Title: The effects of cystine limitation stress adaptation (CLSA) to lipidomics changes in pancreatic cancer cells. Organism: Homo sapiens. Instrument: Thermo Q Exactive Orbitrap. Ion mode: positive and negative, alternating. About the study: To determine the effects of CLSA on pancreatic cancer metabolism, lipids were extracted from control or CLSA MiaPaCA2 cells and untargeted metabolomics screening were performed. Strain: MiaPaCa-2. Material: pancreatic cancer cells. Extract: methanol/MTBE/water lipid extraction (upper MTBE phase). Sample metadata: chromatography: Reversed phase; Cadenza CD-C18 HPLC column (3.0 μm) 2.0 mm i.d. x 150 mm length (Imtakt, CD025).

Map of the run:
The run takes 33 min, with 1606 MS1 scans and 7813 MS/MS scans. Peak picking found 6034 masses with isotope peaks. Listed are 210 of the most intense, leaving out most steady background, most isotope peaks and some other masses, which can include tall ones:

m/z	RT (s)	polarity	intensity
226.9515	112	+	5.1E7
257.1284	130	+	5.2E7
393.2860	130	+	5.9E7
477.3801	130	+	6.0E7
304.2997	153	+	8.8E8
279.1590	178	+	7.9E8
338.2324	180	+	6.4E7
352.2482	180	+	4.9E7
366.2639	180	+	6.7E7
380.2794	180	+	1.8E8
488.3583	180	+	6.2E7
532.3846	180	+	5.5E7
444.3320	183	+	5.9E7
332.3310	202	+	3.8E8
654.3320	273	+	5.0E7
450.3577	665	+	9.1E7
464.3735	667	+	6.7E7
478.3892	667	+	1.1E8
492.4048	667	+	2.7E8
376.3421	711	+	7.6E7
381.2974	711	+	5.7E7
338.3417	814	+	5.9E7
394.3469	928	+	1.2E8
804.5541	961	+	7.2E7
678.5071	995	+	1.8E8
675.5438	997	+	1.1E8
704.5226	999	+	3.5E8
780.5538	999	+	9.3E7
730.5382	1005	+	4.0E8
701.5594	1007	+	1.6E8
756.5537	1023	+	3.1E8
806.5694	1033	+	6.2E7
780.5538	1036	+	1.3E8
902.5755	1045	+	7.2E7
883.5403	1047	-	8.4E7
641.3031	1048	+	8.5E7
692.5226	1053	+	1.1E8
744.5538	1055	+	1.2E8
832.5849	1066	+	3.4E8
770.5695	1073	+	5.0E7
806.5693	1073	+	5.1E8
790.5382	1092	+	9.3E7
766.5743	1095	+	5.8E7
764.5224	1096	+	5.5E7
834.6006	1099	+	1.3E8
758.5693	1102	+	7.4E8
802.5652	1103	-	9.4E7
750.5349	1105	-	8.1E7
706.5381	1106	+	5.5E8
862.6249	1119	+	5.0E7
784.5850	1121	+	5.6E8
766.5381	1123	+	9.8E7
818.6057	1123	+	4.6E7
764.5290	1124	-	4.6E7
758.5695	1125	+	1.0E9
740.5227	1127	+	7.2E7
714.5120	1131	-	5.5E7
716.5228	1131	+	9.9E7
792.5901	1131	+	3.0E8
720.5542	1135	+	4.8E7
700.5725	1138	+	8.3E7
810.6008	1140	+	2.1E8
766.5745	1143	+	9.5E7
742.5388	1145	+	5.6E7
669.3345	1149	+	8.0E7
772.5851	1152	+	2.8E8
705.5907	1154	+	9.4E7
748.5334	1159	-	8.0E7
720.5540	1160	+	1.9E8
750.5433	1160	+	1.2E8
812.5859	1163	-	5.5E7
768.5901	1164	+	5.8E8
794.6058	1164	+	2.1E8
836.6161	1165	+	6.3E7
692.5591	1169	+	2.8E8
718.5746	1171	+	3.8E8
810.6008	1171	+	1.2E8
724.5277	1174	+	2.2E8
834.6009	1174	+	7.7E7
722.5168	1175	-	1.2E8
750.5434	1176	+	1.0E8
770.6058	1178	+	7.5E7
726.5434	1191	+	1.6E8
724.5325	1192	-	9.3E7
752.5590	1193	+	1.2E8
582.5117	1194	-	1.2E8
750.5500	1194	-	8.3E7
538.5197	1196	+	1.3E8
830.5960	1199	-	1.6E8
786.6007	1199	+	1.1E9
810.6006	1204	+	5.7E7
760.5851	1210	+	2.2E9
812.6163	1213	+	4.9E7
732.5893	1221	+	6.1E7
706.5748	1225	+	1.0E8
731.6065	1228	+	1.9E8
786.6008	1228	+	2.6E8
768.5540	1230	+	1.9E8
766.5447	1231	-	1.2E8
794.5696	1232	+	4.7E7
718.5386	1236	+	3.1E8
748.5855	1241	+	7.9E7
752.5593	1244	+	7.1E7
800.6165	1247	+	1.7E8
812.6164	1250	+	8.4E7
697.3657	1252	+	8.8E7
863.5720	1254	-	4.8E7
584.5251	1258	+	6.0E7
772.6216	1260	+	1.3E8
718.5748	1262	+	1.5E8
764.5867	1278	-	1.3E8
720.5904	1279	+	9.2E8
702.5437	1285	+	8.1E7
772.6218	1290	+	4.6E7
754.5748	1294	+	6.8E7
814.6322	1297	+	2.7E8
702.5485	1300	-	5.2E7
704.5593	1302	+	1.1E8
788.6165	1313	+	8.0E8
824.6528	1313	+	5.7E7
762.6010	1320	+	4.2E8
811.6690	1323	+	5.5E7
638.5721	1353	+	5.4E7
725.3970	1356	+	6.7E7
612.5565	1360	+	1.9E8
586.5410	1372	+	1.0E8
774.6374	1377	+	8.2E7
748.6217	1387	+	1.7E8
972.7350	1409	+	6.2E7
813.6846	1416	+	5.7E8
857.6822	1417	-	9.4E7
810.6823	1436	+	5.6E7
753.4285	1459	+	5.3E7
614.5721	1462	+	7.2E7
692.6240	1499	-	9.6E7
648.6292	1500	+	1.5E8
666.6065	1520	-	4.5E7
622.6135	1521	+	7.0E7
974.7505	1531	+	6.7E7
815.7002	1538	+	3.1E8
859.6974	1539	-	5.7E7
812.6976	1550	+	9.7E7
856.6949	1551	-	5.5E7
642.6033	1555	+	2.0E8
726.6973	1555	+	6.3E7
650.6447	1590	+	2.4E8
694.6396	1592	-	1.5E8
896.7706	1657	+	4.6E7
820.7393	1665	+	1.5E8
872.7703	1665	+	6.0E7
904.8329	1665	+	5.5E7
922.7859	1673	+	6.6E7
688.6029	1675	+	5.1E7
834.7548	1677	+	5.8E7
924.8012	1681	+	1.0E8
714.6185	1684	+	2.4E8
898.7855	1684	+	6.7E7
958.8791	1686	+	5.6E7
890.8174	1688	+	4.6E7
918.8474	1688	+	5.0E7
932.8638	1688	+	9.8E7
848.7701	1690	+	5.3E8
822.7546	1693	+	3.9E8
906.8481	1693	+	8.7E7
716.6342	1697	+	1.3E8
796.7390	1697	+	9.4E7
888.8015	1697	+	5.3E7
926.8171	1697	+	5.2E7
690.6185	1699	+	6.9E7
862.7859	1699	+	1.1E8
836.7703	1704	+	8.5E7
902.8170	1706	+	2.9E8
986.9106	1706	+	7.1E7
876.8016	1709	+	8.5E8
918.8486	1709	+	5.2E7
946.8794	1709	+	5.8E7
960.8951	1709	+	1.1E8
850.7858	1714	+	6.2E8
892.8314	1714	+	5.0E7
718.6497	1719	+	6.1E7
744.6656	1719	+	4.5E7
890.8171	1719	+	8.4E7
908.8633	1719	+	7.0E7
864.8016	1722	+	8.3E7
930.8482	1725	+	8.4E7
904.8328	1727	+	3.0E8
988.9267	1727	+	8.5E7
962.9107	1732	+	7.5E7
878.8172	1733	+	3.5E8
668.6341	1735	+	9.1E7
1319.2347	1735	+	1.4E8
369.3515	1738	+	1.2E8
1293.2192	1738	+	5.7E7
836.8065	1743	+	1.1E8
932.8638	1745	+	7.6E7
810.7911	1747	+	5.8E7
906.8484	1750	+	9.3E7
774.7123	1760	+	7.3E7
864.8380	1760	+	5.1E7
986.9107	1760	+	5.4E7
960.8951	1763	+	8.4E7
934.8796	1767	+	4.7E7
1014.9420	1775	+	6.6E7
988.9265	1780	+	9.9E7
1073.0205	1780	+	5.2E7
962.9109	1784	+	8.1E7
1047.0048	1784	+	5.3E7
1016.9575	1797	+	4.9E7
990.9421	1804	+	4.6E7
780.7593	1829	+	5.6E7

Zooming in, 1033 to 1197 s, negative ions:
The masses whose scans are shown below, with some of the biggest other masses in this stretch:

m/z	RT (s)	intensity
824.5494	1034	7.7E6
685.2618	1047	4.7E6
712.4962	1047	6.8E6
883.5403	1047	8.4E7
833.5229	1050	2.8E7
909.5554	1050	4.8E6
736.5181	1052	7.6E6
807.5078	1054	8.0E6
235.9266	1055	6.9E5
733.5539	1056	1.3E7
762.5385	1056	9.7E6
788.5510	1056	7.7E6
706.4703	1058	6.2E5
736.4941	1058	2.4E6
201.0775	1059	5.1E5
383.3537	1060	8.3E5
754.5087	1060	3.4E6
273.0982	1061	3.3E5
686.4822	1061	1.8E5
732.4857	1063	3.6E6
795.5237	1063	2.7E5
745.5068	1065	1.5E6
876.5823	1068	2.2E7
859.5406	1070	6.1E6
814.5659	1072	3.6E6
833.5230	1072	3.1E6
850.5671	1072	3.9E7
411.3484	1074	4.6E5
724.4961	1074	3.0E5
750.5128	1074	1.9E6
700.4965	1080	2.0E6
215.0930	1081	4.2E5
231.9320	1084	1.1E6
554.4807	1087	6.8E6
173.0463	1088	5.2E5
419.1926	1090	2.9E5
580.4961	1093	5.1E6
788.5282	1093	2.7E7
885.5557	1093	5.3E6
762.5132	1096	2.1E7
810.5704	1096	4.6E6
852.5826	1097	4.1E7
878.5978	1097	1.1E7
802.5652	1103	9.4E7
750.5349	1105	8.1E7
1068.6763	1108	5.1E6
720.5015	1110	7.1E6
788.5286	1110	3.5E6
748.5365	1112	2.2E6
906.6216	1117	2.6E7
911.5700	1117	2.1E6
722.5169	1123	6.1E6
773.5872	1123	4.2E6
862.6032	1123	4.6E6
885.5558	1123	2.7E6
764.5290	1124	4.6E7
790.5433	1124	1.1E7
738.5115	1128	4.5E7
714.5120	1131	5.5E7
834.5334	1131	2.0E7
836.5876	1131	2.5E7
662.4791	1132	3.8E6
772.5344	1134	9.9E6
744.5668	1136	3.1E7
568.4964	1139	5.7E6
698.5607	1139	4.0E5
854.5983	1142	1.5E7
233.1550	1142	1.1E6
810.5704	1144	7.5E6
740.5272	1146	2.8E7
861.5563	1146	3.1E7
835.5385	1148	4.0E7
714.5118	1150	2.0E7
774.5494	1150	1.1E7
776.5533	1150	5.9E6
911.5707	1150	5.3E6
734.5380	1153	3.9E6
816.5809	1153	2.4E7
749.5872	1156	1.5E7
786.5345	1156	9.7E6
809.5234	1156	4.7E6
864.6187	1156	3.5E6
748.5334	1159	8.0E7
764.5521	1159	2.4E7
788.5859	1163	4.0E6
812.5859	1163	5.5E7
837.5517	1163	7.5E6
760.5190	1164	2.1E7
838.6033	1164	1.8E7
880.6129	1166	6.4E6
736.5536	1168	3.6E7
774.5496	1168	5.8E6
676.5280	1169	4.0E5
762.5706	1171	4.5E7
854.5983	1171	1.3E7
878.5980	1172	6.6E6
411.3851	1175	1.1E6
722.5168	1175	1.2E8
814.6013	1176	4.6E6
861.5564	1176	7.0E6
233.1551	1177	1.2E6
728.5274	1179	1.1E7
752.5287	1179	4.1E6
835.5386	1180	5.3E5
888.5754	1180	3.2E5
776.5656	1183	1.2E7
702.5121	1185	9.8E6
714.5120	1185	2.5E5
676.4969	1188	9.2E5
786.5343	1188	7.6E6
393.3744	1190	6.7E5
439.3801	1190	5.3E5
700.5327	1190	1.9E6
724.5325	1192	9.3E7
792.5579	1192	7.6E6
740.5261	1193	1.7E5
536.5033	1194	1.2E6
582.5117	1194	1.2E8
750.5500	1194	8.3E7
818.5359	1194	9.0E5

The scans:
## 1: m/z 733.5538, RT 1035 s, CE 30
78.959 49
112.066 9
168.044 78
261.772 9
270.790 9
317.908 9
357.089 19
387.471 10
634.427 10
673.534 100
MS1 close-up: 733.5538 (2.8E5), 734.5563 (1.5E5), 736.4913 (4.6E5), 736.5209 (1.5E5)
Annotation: Level 3: SM 33:1;O2 | C38H77N2O6P | [M+HCOO]-.
Peak assignments:
  78.959 O3P-
  168.044 C4H11NO4P-

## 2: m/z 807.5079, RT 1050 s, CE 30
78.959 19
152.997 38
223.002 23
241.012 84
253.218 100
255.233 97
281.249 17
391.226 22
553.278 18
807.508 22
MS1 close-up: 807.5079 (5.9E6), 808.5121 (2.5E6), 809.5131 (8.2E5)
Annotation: Ion C41H76O13P-, likely [M-H]- of C41H77O13P; structure open.
Peak assignments:
  78.959 O3P-
  152.997 C3H6O5P-
  223.002 C6H8O7P-
  241.012 C6H10O8P-
  253.218 C16H29O2-
  255.233 C16H31O2-
  281.249 C18H33O2-
  391.226 C19H36O6P-
  553.278 C25H46O11P-
  807.508 C41H76O13P- precursor

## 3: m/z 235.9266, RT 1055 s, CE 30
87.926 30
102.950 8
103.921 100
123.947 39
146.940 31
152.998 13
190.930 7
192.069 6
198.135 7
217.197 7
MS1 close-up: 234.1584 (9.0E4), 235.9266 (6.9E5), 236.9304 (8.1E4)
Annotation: Reads as inorganic or metal-containing ion.

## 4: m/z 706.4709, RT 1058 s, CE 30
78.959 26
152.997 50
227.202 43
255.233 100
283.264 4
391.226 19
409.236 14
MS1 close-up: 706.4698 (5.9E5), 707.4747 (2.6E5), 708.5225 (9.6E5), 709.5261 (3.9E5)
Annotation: Ion C36H69NO10P-, likely [M-H]- of C36H70NO10P; structure open. Likely class: Glycerophospholipids.
Peak assignments:
  78.959 O3P-
  152.997 C3H6O5P-
  227.202 C14H27O2-
  255.233 C16H31O2-
  283.264 C18H35O2-
  391.226 C19H36O6P-
  409.236 C19H38O7P-

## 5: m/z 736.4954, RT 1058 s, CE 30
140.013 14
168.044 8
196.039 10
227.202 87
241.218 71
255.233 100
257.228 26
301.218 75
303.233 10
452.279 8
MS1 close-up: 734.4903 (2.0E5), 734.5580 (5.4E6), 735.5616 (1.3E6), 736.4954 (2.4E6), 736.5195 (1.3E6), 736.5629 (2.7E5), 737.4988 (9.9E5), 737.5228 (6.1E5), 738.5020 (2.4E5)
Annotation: [M-H]- of PE 16:0_20:5, C41H72NO8P (rule-based lipid annotation). Double-bond positions are not determined.
Peak assignments:
  140.013 C2H7NO4P-
  168.044 C4H11NO4P-
  196.039 C5H11NO5P-
  227.202 C14H27O2-
  241.218 C15H29O2-
  255.233 C16H31O2-
  257.228 C19H29-
  301.218 C20H29O2-
  303.233 C20H31O2-
  452.279 C21H43NO7P-

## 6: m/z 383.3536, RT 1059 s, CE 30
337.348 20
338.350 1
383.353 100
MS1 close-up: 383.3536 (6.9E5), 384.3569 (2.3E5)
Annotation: The ion is C24H47O3-. Likely class: Fatty Acyls.
Peak assignments:
  337.348 C23H45O-
  383.353 C24H47O3- precursor

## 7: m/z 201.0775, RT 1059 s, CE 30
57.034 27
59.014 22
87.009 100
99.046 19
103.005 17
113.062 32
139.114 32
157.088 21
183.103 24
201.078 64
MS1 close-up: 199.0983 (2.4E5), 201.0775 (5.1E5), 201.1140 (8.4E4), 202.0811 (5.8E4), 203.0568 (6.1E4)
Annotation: Ion formula probably C9H13O5-.
Peak assignments:
  57.034 C3H5O-
  59.014 C2H3O2-
  87.009 C3H3O3-
  103.005 C3H3O4-
  113.062 C6H9O2-
  157.088 C8H13O3-
  201.078 C9H13O5- precursor

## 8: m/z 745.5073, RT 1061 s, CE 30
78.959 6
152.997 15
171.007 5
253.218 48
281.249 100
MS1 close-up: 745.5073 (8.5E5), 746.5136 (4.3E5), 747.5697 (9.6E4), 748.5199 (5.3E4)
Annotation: Ion C40H74O10P-, likely [M-H]- of C40H75O10P; structure open.
Peak assignments:
  78.959 O3P-
  152.997 C3H6O5P-
  171.007 C3H8O6P-
  253.218 C16H29O2-
  281.249 C18H33O2-

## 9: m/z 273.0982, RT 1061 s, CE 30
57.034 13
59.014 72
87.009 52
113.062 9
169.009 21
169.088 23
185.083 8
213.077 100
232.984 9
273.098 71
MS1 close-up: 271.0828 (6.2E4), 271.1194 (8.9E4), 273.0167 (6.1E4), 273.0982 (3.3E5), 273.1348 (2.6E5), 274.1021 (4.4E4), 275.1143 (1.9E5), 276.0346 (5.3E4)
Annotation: The ion is C12H17O7-.
Peak assignments:
  57.034 C3H5O-
  59.014 C2H3O2-
  87.009 C3H3O3-
  169.088 C9H13O3-
  185.083 C9H13O4-
  213.077 C10H13O5-
  273.098 C12H17O7- precursor

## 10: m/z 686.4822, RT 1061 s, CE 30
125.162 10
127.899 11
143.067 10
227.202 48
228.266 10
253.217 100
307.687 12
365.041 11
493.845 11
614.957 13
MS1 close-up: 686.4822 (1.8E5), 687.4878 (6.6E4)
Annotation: Candidate ion formulas, none certain: C37H68NO10-, score 0.17.

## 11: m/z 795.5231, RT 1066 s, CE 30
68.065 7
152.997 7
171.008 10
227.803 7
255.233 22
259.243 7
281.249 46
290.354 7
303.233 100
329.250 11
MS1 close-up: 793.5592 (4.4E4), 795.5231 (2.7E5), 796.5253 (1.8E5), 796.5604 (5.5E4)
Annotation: Ion formula probably C44H76O10P-.
Peak assignments:
  152.997 C3H6O5P-
  171.008 C3H8O6P-
  255.233 C16H31O2-
  259.243 C19H31-
  281.249 C18H33O2-
  303.233 C20H31O2-
  329.250 C22H33O2-

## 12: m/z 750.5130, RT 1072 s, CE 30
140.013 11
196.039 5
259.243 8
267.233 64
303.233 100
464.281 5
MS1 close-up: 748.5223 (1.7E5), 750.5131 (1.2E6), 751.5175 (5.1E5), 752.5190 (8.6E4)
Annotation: Ion C42H73NO8P-, likely [M-H]- of C42H74NO8P; structure open.
Peak assignments:
  140.013 C2H7NO4P-
  196.039 C5H11NO5P-
  259.243 C19H31-
  267.233 C17H31O2-
  303.233 C20H31O2-
  464.281 C22H43NO7P-

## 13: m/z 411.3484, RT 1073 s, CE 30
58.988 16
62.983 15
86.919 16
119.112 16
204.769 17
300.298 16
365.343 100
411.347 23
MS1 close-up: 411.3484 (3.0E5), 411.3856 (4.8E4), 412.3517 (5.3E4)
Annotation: The ion is C25H47O4-.
Peak assignments:
  365.343 C24H45O2-
  411.347 C25H47O4- precursor

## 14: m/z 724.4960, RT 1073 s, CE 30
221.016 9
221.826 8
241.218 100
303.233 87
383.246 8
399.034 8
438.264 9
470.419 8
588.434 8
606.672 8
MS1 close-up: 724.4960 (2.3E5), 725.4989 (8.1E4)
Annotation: [M-H]- of PE 15:0_20:4, C40H72NO8P (rule-based lipid annotation).
Peak assignments:
  241.218 C15H29O2-
  303.233 C20H31O2-
  438.264 C20H41NO7P-

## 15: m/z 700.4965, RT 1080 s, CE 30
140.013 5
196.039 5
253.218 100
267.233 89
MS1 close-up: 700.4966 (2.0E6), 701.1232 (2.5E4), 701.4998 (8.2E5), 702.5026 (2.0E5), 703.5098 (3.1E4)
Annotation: Ion C38H71NO8P-, likely [M-H]- of C38H72NO8P; structure open.
Peak assignments:
  140.013 C2H7NO4P-
  196.039 C5H11NO5P-
  253.218 C16H29O2-
  267.233 C17H31O2-

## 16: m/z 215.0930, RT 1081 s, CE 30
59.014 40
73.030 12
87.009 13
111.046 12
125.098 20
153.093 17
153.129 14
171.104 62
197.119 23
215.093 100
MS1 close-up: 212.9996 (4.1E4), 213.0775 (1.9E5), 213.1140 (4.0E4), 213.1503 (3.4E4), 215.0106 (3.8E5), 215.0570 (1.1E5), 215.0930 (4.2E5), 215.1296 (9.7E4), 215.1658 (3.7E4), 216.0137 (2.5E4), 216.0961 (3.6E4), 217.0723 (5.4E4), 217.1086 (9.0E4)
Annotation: Ion formula probably C10H15O5-. The spectrum may be mixed.
Peak assignments:
  59.014 C2H3O2-
  73.030 C3H5O2-
  87.009 C3H3O3-
  111.046 C6H7O2-
  125.098 C8H13O-
  153.093 C9H13O2-
  171.104 C9H15O3-
  215.093 C10H15O5- precursor

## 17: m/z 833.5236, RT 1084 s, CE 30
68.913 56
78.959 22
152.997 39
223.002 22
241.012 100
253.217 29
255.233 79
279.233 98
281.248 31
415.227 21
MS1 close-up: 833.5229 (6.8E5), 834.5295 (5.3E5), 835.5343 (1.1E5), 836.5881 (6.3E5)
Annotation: Ion C43H78O13P-, likely [M-H]- of C43H79O13P; structure open. Likely class: Glycerophospholipids.
Peak assignments:
  78.959 O3P-
  152.997 C3H6O5P-
  223.002 C6H8O7P-
  241.012 C6H10O8P-
  253.217 C16H29O2-
  255.233 C16H31O2-
  279.233 C18H31O2-
  281.248 C18H33O2-

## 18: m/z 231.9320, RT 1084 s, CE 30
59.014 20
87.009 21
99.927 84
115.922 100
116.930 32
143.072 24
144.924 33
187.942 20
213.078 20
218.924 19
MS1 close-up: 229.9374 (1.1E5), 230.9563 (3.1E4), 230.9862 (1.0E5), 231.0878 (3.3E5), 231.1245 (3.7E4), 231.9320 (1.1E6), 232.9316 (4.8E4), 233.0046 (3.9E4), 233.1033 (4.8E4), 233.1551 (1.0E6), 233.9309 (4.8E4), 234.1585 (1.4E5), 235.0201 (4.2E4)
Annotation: Reads as inorganic or metal-containing ion.

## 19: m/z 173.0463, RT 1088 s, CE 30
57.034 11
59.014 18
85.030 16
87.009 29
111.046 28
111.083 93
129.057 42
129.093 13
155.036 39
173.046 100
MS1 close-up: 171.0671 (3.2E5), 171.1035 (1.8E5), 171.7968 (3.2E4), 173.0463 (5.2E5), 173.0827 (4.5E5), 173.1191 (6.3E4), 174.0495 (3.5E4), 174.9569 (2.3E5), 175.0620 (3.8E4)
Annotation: The ion is C7H9O5-.
Peak assignments:
  57.034 C3H5O-
  59.014 C2H3O2-
  85.030 C4H5O2-
  87.009 C3H3O3-
  111.046 C6H7O2-
  129.057 C6H9O3-
  155.036 C7H7O4-
  173.046 C7H9O5- precursor

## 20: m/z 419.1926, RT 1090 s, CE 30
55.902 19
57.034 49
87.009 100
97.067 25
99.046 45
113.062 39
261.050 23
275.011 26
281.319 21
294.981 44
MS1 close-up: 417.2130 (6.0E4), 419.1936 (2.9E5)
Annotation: Ion formula probably C19H31O10-.

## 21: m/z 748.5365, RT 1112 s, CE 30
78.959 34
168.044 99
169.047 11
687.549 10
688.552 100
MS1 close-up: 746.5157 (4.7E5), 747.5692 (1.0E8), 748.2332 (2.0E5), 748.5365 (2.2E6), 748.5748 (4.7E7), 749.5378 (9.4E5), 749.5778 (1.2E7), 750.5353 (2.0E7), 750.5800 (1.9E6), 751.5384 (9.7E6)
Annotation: No annotation. The spectrum may be mixed.

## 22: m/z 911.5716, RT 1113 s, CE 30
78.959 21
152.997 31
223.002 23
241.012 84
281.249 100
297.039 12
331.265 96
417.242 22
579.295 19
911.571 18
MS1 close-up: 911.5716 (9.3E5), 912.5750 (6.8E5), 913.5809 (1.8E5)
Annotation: Ion C49H84O13P-, likely [M-H]- of C49H85O13P; structure open.
Peak assignments:
  78.959 O3P-
  152.997 C3H6O5P-
  223.002 C6H8O7P-
  241.012 C6H10O8P-
  281.249 C18H33O2-
  297.039 C9H14O9P-
  331.265 C22H35O2-
  417.242 C21H38O6P-
  579.295 C27H48O11P-
  911.571 C49H84O13P- precursor

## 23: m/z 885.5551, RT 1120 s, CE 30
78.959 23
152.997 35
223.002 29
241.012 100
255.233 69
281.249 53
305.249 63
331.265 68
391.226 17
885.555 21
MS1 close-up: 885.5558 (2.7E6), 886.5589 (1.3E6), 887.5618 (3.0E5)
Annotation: Ion C47H82O13P-, likely [M-H]- of C47H83O13P; structure open.
Peak assignments:
  78.959 O3P-
  152.997 C3H6O5P-
  223.002 C6H8O7P-
  241.012 C6H10O8P-
  255.233 C16H31O2-
  281.249 C18H33O2-
  305.249 C20H33O2-
  331.265 C22H35O2-
  391.226 C19H36O6P-
  885.555 C47H82O13P- precursor

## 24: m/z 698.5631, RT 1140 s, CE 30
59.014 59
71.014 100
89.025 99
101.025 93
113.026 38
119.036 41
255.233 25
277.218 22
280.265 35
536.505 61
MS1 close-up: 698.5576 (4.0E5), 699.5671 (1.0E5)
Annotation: Low-mass fragments fit 89.025 C3H5O3-, 71.014 C3H3O2-, 59.014 C2H3O2-. Often a marker: 89.025 (lactate); isomers are possible.

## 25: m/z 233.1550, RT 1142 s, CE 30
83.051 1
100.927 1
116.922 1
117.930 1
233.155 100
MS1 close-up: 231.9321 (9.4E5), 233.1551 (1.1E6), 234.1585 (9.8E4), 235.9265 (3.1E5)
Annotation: Ion formula probably C15H21O2-.

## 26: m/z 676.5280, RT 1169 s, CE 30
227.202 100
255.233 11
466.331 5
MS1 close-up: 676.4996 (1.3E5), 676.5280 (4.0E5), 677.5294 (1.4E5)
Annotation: [M-H]- of PE O-32:0, C37H76NO7P.
Peak assignments:
  227.202 C14H27O2-
  255.233 C16H31O2-
  466.331 C23H49NO6P-

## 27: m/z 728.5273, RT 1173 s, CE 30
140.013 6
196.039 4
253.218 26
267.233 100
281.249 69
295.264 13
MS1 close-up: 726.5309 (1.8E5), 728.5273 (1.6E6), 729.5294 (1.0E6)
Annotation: PE 17:1_18:1, C40H76NO8P, [M-H]-; phosphatidylethanolamine by its class-specific fragments.
Peak assignments:
  140.013 C2H7NO4P-
  196.039 C5H11NO5P-
  253.218 C16H29O2-
  267.233 C17H31O2-
  281.249 C18H33O2-
  295.264 C19H35O2-

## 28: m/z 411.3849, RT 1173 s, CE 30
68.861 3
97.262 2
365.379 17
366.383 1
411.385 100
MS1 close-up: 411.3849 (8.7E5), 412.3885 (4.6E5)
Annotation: The ion is C26H51O3-.
Peak assignments:
  365.379 C25H49O-
  411.385 C26H51O3- precursor

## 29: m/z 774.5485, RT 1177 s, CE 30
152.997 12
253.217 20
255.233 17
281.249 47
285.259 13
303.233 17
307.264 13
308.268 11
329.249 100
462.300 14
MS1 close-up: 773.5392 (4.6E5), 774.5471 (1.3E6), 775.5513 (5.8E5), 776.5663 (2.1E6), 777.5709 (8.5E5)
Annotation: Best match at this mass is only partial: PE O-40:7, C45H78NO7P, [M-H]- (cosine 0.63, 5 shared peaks). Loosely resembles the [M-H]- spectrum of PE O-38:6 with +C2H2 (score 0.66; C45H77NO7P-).

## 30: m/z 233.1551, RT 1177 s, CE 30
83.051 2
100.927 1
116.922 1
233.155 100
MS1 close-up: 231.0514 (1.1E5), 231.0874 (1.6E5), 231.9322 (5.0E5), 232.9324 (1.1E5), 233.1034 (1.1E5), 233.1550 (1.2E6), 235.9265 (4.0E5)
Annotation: The ion is C15H21O2-.
Peak assignments:
  83.051 C5H7O-
  233.155 C15H21O2- precursor

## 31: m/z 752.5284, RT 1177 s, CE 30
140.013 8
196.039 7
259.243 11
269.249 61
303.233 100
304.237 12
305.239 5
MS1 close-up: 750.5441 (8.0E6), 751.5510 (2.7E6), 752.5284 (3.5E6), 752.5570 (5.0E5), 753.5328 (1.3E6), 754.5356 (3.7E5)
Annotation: Ion C42H75NO8P-, likely [M-H]- of C42H76NO8P; structure open.
Peak assignments:
  140.013 C2H7NO4P-
  196.039 C5H11NO5P-
  259.243 C19H31-
  269.249 C17H33O2-
  303.233 C20H31O2-

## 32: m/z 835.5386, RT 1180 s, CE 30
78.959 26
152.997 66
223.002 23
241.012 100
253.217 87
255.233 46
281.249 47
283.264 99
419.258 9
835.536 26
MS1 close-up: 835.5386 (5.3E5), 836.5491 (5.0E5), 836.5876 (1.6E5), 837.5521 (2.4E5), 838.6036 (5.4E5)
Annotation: Lipid: PI 34:1 (C43H81O13P, [M-H]-).
Peak assignments:
  78.959 O3P-
  152.997 C3H6O5P-
  223.002 C6H8O7P-
  241.012 C6H10O8P-
  253.217 C16H29O2-
  255.233 C16H31O2-
  281.249 C18H33O2-
  283.264 C18H35O2-
  835.536 C43H80O13P- precursor

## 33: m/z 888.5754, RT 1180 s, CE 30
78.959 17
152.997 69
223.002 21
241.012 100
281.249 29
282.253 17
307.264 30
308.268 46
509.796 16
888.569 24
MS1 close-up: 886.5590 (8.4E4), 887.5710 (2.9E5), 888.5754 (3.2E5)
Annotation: Probably PE 44:8, C49H82NO8P, as [M+HCOO]-.
Peak assignments:
  78.959 O3P-
  152.997 C3H6O5P-
  223.002 C6H8O7P-
  241.012 C6H10O8P-
  281.249 C18H33O2-
  307.264 C20H35O2-
  888.569 C50H83NO10P- precursor

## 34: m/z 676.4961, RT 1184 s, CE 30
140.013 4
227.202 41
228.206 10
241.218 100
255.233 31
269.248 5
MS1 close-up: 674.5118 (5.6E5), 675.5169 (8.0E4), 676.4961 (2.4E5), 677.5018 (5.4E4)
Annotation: Level 3: PE 15:0_16:0 | C36H72NO8P | [M-H]-. The spectrum gives chain length, not branching or attachment site.
Peak assignments:
  140.013 C2H7NO4P-
  227.202 C14H27O2-
  241.218 C15H29O2-
  255.233 C16H31O2-
  269.248 C17H33O2-

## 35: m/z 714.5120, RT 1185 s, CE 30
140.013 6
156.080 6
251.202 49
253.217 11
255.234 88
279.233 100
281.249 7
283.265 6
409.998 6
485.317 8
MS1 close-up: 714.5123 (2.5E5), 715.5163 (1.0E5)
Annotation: Ion C39H73NO8P-, likely [M-H]- of C39H74NO8P; structure open.
Peak assignments:
  140.013 C2H7NO4P-
  156.080 C4H15NO3P-
  251.202 C16H27O2-
  253.217 C16H29O2-
  255.234 C16H31O2-
  279.233 C18H31O2-
  281.249 C18H33O2-
  283.265 C18H35O2-

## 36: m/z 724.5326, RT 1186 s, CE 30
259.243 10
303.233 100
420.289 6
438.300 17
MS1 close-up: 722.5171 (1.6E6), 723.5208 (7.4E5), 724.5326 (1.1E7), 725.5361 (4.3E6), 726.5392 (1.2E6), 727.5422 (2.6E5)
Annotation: Ion C41H75NO7P-, likely [M-H]- of C41H76NO7P; structure open.
Peak assignments:
  259.243 C19H31-
  303.233 C20H31O2-
  420.289 C21H43NO5P-
  438.300 C21H45NO6P-

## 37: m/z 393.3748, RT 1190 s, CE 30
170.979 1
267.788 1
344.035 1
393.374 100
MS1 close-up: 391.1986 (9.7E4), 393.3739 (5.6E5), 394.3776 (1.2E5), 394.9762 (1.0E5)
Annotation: Ion formula probably C26H49O2-. This ion alone may not settle the call.

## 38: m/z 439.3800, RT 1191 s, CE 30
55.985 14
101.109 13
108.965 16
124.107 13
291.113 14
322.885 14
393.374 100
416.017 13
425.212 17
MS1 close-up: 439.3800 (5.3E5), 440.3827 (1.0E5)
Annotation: The ion is C27H51O4-.

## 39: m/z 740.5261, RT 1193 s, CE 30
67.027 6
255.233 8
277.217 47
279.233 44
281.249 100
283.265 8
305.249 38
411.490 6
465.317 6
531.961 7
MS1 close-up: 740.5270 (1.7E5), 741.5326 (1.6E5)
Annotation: phosphatidylethanolamine; PE 18:1_18:2; C41H76NO8P; [M-H]-.
Peak assignments:
  255.233 C16H31O2-
  277.217 C18H29O2-
  279.233 C18H31O2-
  281.249 C18H33O2-
  283.265 C18H35O2-
  305.249 C20H33O2-

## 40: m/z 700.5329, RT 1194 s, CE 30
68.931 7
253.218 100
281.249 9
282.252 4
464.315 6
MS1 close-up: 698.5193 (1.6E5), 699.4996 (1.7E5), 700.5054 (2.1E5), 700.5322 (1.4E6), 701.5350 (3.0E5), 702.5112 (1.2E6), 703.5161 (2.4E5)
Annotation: Ion C39H75NO7P-, likely [M-H]- of C39H76NO7P; structure open. Likely class: Glycerophospholipids.
Peak assignments:
  253.218 C16H29O2-
  281.249 C18H33O2-
  464.315 C23H47NO6P-

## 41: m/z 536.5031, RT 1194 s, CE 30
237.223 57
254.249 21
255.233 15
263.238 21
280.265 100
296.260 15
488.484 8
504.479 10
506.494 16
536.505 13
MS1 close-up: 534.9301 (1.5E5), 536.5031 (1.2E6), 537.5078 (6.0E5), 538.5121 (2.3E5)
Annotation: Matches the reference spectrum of Cer 34:1;O2: C34H67NO3, ion [M-H]-.
Peak assignments:
  237.223 C16H29O-
  254.249 C16H32NO-
  255.233 C16H31O2-
  263.238 C18H31O-
  280.265 C18H34NO-
  296.260 C18H34NO2-
  488.484 C33H62NO-
  504.479 C33H62NO2-
  506.494 C33H64NO2-
  536.505 C34H66NO3- precursor

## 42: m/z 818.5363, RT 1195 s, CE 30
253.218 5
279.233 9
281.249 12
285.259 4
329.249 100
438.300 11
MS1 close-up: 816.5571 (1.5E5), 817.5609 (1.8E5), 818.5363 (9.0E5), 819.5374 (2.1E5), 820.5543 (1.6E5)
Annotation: Probably PS O-40:7, C46H78NO9P, as [M-H]-.
Peak assignments:
  253.218 C16H29O2-
  279.233 C18H31O2-
  281.249 C18H33O2-
  285.259 C21H33-
  329.249 C22H33O2-
  438.300 C21H45NO6P-

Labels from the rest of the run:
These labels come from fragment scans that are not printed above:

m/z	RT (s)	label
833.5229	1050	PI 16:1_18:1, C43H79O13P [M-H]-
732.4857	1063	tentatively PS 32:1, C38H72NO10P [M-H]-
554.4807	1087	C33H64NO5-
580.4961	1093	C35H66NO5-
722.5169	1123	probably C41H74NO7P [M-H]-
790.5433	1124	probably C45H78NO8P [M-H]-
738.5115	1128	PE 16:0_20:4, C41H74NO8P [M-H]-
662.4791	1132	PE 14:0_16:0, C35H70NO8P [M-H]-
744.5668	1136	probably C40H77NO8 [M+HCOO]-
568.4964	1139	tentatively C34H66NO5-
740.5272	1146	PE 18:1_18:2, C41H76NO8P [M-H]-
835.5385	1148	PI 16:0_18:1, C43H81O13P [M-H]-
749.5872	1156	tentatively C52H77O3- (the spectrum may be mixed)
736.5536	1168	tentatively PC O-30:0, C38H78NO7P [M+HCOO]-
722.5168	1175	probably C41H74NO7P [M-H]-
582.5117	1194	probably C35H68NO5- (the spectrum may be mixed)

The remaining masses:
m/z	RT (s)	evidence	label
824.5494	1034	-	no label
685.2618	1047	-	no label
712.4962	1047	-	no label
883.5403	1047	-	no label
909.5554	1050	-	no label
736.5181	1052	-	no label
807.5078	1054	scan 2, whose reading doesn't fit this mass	no label
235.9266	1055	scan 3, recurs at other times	probably an inorganic or metal-containing ion (perhaps background, or a peak's tail)
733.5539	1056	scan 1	SM 33:1;O2, C38H77N2O6P [M+HCOO]-
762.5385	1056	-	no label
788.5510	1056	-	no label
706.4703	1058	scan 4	probably C36H70NO10P [M-H]-
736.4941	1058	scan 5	PE 16:0_20:5, C41H72NO8P [M-H]-
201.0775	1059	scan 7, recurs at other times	tentatively C9H13O5- (perhaps background, or a peak's tail)
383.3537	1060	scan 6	C24H47O3-
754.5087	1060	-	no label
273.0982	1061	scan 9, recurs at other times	C12H17O7- (perhaps background, or a peak's tail)
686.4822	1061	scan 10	no label
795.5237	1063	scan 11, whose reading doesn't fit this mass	no label
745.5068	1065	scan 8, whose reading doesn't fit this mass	no label
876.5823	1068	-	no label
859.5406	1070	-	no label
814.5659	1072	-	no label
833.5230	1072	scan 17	probably C43H79O13P [M-H]-
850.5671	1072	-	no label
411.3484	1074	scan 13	C25H47O4-
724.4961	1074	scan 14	PE 15:0_20:4, C40H72NO8P [M-H]-
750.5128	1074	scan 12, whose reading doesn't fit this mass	no label
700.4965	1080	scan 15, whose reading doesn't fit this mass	no label
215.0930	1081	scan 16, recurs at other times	tentatively C10H15O5- (the spectrum may be mixed) (perhaps background, or a peak's tail)
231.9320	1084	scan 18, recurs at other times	probably an inorganic or metal-containing ion (perhaps background, or a peak's tail)
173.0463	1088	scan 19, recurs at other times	C7H9O5- (perhaps background, or a peak's tail)
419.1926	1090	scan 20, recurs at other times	tentatively C19H31O10- (perhaps background, or a peak's tail)
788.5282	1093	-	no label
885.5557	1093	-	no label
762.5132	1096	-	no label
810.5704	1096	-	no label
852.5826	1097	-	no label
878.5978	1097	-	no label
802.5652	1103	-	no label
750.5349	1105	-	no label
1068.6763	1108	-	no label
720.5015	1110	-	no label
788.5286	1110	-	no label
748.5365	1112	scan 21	no label
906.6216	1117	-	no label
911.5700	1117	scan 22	probably C49H85O13P [M-H]-
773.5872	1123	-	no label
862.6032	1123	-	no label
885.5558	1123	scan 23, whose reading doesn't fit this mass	no label
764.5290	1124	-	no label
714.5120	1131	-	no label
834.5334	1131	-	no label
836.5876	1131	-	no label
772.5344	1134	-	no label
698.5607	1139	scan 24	no label
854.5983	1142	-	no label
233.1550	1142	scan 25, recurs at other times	tentatively C15H21O2- (perhaps background, or a peak's tail)
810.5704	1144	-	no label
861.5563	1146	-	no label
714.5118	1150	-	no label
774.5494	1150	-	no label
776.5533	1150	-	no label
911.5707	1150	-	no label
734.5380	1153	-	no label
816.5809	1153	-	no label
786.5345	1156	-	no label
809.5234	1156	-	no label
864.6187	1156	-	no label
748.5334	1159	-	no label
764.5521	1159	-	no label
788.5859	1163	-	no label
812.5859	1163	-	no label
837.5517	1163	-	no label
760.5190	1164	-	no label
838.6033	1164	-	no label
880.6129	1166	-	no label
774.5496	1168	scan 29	no label
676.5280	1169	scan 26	PE O-32:0, C37H76NO7P [M-H]-
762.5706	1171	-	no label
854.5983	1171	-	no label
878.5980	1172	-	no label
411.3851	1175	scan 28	C26H51O3-
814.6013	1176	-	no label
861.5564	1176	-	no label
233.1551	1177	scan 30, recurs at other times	C15H21O2- (perhaps background, or a peak's tail)
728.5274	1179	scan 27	PE 17:1_18:1, C40H76NO8P [M-H]-
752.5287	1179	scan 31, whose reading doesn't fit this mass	no label
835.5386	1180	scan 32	PI 34:1, C43H81O13P [M-H]-
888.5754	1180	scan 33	likely PE 44:8, C49H82NO8P [M+HCOO]-
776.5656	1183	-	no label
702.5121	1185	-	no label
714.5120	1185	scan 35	probably C39H74NO8P [M-H]-
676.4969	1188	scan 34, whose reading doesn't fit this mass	no label
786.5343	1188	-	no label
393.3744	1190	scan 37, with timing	C26H49O2-, probably an in-source fragment of the molecule that gives 439.3801 (C27H51O4-)
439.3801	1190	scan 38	probably C27H51O4-
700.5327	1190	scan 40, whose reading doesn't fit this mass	no label
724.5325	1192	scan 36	probably C41H76NO7P [M-H]-
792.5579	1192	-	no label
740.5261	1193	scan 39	PE 18:1_18:2, C41H76NO8P [M-H]-
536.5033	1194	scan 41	putatively Cer 34:1;O2, C34H67NO3 [M-H]-
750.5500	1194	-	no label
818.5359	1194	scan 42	likely PS O-40:7, C46H78NO9P [M-H]-